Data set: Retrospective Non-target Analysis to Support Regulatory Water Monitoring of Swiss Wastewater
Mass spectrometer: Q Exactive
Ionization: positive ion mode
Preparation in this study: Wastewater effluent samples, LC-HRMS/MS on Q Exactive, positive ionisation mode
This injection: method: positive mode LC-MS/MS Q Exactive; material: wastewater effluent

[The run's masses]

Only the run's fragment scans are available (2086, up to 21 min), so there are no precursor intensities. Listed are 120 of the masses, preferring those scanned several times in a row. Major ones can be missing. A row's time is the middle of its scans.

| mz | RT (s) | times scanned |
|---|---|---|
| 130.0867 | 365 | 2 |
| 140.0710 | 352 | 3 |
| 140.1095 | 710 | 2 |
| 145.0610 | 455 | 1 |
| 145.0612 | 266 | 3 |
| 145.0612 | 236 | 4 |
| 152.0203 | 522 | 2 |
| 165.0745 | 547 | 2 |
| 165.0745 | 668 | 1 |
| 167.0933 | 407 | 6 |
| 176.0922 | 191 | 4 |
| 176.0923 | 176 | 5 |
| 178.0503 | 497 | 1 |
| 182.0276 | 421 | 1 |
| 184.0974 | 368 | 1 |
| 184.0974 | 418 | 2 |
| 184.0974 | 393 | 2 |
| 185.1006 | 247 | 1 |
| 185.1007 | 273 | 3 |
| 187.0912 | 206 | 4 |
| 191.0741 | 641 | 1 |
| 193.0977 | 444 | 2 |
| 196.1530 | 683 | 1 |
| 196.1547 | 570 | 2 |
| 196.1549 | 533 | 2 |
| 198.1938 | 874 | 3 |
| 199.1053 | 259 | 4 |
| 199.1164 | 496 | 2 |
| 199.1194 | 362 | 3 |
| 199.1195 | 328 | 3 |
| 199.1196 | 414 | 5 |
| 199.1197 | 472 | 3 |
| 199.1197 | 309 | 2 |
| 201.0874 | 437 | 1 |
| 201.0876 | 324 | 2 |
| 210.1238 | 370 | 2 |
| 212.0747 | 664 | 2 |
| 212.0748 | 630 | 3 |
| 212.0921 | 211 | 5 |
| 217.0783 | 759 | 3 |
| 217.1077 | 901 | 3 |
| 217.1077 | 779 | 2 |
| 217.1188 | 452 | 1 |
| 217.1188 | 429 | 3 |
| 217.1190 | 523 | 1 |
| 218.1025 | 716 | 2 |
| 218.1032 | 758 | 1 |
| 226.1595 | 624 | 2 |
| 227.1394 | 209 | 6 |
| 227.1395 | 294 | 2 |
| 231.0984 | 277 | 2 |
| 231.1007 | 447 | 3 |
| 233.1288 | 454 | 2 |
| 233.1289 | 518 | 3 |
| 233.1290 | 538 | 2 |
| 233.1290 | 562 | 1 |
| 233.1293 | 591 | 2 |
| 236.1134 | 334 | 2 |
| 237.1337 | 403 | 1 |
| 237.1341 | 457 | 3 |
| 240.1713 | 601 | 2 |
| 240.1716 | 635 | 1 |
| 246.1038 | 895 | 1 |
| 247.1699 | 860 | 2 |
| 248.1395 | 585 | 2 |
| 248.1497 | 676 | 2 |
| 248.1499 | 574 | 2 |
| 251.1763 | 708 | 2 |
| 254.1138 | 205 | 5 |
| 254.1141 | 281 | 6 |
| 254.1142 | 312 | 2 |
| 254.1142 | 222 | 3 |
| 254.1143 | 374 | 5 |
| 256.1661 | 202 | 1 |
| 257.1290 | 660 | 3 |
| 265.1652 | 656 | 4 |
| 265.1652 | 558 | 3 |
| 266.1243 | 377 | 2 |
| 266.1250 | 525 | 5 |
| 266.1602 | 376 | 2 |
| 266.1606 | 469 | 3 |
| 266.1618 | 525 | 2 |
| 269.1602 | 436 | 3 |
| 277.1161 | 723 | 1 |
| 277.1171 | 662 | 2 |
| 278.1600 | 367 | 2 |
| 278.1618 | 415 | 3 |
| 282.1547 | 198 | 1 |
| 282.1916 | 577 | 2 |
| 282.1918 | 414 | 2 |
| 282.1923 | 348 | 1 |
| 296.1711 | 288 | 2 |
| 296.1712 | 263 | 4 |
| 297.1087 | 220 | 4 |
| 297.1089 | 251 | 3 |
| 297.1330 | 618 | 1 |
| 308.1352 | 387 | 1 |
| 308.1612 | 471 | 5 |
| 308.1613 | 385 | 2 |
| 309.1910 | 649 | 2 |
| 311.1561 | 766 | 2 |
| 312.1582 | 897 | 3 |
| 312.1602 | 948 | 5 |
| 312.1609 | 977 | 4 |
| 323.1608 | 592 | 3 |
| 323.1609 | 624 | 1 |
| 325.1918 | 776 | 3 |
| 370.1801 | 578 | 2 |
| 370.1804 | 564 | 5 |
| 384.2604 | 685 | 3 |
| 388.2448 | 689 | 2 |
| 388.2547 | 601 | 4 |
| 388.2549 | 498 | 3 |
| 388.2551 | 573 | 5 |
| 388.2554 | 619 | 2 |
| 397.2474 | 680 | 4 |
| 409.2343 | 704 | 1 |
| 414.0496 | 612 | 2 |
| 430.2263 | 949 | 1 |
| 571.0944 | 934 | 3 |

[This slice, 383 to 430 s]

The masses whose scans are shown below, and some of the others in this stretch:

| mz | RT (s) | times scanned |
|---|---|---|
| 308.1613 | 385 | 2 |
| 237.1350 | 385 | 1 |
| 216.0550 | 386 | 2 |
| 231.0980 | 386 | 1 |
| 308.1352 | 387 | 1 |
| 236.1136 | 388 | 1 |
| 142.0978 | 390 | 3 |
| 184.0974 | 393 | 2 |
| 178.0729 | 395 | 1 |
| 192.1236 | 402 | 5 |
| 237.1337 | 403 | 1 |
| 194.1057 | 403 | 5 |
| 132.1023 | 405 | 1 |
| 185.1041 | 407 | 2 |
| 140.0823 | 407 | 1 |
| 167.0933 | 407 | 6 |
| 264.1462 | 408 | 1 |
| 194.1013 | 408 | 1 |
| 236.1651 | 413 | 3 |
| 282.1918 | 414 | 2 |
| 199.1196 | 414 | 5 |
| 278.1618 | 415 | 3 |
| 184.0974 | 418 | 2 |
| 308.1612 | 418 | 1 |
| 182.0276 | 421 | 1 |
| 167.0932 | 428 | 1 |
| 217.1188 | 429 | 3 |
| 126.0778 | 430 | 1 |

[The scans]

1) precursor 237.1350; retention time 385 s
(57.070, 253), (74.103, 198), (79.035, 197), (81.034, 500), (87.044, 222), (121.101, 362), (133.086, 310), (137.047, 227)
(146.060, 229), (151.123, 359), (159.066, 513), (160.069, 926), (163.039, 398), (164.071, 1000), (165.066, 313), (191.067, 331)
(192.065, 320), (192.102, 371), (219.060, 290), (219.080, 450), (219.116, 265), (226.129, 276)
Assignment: Neutral losses: C6H12O6 to 57.070. Low-mass fragments fit 151.123 C9H15N2+, 133.086 C6H13O3+, 121.101 C9H13+, 87.044 C4H7O2+, 57.070 C4H9+. Possible markers: 133.086 (polyethylene glycol unit).

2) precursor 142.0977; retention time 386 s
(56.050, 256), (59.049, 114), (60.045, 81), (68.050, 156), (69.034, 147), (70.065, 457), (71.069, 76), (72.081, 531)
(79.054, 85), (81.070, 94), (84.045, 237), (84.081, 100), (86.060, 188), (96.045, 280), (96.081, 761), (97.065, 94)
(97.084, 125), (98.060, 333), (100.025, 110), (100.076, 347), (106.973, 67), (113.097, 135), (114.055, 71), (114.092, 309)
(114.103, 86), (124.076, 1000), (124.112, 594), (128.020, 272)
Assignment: C6H12N3O+; most likely C6H11N3O as [M+H]+. No structure assigned.

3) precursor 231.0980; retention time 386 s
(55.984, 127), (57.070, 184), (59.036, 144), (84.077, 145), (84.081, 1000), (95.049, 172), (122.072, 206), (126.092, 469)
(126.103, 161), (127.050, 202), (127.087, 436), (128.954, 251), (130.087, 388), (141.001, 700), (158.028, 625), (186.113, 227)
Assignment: The ion is C9H15N2O5+. This scan alone may not settle the call.
Annotated peaks: m/z 130.087 C6H12NO2+ | m/z 127.087 C6H11N2O+ | m/z 127.050 C5H7N2O2+ | m/z 126.092 C7H12NO+ | m/z 122.072 C8H10O+• | m/z 95.049 C6H7O+ | m/z 84.081 C5H10N+ | m/z 57.070 C4H9+

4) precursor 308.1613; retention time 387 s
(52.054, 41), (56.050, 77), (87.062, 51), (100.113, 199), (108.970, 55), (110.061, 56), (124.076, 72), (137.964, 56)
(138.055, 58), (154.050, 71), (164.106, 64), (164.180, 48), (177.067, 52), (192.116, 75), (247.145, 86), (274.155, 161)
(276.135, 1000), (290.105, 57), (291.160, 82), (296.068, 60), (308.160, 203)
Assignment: Neutral losses: CH4O to 276.135. Low-mass fragments fit 154.050 C7H8NO3+, 138.055 C7H8NO2+, 124.076 C7H10NO+, 110.061 C6H8NO+, 100.113 C6H14N+, 56.050 C3H6N+. Formula candidates: C15H22N3O4+ 0.44.

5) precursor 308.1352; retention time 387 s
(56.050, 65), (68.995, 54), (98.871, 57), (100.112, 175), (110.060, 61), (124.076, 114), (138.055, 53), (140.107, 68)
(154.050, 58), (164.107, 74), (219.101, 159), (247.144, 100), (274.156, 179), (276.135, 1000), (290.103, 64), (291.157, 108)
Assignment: Low-mass fragments fit 138.055 C7H8NO2+, 124.076 C7H10NO+, 110.060 C6H8NO+, 100.112 C6H14N+, 56.050 C3H6N+.

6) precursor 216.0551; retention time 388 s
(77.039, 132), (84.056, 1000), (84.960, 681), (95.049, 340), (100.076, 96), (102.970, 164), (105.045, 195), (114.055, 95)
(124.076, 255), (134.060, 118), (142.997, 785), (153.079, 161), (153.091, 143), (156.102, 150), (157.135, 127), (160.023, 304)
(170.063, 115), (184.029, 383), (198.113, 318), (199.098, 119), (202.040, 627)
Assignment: Neutral losses: CH4O to 184.029. Low-mass fragments fit 124.076 C7H10NO+, 114.055 C5H8NO2+, 105.045 C6H5N2+, 100.076 C5H10NO+, 95.049 C6H7O+, 84.056 C3H6N3+, 77.039 C6H5+.

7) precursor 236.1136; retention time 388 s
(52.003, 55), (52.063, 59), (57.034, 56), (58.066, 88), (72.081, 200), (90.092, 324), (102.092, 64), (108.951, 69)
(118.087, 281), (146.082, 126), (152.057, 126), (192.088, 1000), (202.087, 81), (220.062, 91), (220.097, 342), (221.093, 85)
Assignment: Low-mass fragments fit 146.082 C6H12NO3+, 118.087 C5H12NO2+, 102.092 C5H12NO+, 90.092 C4H12NO+, 72.081 C4H10N+, 58.066 C3H8N+, 57.034 C3H5O+.

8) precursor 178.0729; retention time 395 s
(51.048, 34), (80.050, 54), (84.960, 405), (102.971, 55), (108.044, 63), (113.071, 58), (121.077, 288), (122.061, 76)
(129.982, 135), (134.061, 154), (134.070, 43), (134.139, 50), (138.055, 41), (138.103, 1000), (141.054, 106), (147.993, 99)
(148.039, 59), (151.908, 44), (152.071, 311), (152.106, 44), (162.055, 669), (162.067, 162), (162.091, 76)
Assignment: Low-mass fragments fit 148.039 C8H6NO2+, 122.061 C7H8NO+, 121.077 C7H9N2+, 113.071 C5H9N2O+, 108.044 C6H6NO+.

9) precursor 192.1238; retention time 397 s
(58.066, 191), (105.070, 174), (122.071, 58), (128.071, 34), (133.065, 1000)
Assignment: Ion formula probably C8H18NO4+. The call may need more than this one scan.

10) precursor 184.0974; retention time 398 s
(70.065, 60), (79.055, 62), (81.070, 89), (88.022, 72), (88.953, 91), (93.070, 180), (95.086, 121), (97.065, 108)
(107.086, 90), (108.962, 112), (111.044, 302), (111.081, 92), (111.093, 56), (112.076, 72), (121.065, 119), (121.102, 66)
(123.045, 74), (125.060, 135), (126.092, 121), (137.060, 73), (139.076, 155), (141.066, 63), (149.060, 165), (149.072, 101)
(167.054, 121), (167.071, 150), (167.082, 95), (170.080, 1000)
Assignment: C9H14NO3+; most likely C9H10O3 as [M+NH4]+. No structure assigned.
Annotated peaks: m/z 167.071 C9H11O3+ | m/z 149.060 C9H9O2+ | m/z 139.076 C8H11O2+ | m/z 137.060 C8H9O2+ | m/z 125.060 C7H9O2+ | m/z 123.045 C7H7O2+ | m/z 121.065 C8H9O+ | m/z 111.081 C7H11O+ | m/z 111.044 C6H7O2+ | m/z 107.086 C8H11+ | m/z 97.065 C6H9O+ | m/z 95.086 C7H11+ | m/z 93.070 C7H9+ | m/z 81.070 C6H9+ | m/z 79.055 C6H7+

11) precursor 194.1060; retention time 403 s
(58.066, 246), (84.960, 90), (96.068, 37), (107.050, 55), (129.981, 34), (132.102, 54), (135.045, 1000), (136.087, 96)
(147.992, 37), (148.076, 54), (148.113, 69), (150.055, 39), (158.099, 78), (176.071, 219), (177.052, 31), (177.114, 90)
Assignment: Low-mass fragments fit 148.113 C10H14N+, 148.076 C9H10NO+, 136.087 C7H10N3+, 58.066 C3H8N+.

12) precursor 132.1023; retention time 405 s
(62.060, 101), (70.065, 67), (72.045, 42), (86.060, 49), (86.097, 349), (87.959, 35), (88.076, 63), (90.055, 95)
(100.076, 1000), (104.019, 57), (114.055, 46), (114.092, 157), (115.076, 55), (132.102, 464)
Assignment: C6H14NO2+; most likely C6H13NO2 as [M+H]+. No structure assigned.
Annotated peaks: m/z 132.102 C6H14NO2+ precursor | m/z 115.076 C6H11O2+ | m/z 114.092 C6H12NO+ | m/z 100.076 C5H10NO+ | m/z 90.055 C3H8NO2+ | m/z 88.076 C4H10NO+ | m/z 86.097 C5H12N+ | m/z 86.060 C4H8NO+ | m/z 72.045 C3H6NO+ | m/z 70.065 C4H8N+ | m/z 62.060 C2H8NO+
Ranked candidates for C6H13NO2 [M+H]+: Leucine, CC(C)CC(N)C(=O)O (0.13) | NAE 4:0, CCCC(=O)NCCO (0.05) | N-(2-hydroxyethyl)-2-methylpropanamide, CC(C)C(=O)NCCO (0.03) | not listed (0.79)

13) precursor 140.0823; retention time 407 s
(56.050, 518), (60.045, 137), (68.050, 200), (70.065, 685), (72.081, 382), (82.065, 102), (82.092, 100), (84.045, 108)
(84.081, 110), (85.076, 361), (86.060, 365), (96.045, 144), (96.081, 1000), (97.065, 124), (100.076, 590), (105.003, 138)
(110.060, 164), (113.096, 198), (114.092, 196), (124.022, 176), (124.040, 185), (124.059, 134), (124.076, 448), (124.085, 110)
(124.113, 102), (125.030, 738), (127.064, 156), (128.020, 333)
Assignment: The ion is C6H10N3O+.

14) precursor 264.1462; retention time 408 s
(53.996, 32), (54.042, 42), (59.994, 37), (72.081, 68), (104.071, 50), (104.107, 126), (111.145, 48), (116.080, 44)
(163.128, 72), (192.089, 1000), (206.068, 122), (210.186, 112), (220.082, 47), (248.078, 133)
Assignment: Low-mass fragments fit 104.107 C5H14NO+, 72.081 C4H10N+.

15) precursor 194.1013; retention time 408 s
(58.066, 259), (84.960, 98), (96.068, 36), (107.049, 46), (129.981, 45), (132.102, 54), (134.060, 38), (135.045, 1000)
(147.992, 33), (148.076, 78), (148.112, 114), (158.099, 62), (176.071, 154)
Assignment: Low-mass fragments fit 148.112 C10H14N+, 132.102 C6H14NO2+, 58.066 C3H8N+.

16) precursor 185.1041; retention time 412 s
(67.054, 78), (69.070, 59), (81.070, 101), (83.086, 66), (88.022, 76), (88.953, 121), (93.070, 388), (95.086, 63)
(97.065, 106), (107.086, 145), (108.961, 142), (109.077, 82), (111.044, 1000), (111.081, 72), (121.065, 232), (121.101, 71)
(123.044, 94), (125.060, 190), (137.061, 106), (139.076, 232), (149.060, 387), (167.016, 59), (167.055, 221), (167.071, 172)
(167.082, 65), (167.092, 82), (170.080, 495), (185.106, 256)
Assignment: C7H13N4O2+; most likely C7H12N4O2 as [M+H]+. No structure assigned.

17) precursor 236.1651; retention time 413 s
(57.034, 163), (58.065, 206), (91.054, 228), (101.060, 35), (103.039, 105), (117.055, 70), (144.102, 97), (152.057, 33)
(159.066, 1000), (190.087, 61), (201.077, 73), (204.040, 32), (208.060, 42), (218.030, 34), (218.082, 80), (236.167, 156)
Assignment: Ion formula probably C14H22NO2+. Much of the strong signal is not assigned to this ion.

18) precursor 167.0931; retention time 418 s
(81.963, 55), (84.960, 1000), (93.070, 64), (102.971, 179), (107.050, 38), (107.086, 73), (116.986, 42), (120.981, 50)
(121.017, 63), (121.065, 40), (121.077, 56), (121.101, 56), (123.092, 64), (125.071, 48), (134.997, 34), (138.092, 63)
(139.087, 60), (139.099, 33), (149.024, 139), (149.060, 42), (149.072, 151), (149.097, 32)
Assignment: The ion is C7H11N4O+. This scan alone may not settle the call. Much of the strong signal is not assigned to this ion.

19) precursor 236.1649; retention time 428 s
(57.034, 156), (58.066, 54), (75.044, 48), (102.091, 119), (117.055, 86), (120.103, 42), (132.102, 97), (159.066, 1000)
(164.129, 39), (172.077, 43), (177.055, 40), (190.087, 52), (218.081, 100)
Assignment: The ion is C14H22NO2+. This scan alone may not settle the call.

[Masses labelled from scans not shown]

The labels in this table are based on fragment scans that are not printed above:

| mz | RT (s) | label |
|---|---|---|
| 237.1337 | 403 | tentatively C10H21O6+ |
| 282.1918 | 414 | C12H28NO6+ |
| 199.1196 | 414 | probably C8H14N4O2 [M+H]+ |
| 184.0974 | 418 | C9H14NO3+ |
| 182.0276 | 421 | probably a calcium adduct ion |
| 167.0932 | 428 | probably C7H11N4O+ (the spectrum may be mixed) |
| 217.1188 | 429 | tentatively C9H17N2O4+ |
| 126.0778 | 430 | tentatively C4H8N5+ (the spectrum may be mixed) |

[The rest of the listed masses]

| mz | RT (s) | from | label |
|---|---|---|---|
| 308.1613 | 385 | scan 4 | unknown |
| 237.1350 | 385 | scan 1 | unknown |
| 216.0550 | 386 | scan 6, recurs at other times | unknown (perhaps background, or a peak's tail) |
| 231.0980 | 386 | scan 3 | probably C9H15N2O5+ |
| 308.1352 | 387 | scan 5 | unknown |
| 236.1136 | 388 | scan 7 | unknown |
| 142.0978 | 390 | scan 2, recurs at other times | probably C6H11N3O [M+H]+ (perhaps background, or a peak's tail) |
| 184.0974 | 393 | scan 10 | probably C9H10O3 [M+NH4]+ |
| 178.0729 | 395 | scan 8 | unknown |
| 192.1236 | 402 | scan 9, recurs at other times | tentatively C8H18NO4+ (perhaps background, or a peak's tail) |
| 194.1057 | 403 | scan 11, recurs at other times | unknown (perhaps background, or a peak's tail) |
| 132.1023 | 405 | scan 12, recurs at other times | probably C6H13NO2 [M+H]+ (perhaps background, or a peak's tail) |
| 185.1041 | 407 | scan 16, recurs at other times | probably C7H12N4O2 [M+H]+ (perhaps background, or a peak's tail) |
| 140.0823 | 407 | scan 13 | probably C6H10N3O+ |
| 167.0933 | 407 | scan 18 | probably C7H11N4O+ (the spectrum may be mixed) |
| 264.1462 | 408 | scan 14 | unknown |
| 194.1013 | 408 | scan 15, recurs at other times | unknown (perhaps background, or a peak's tail) |
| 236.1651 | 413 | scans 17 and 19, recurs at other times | tentatively C14H22NO2+ (the spectrum may be mixed) (perhaps background, or a peak's tail) |
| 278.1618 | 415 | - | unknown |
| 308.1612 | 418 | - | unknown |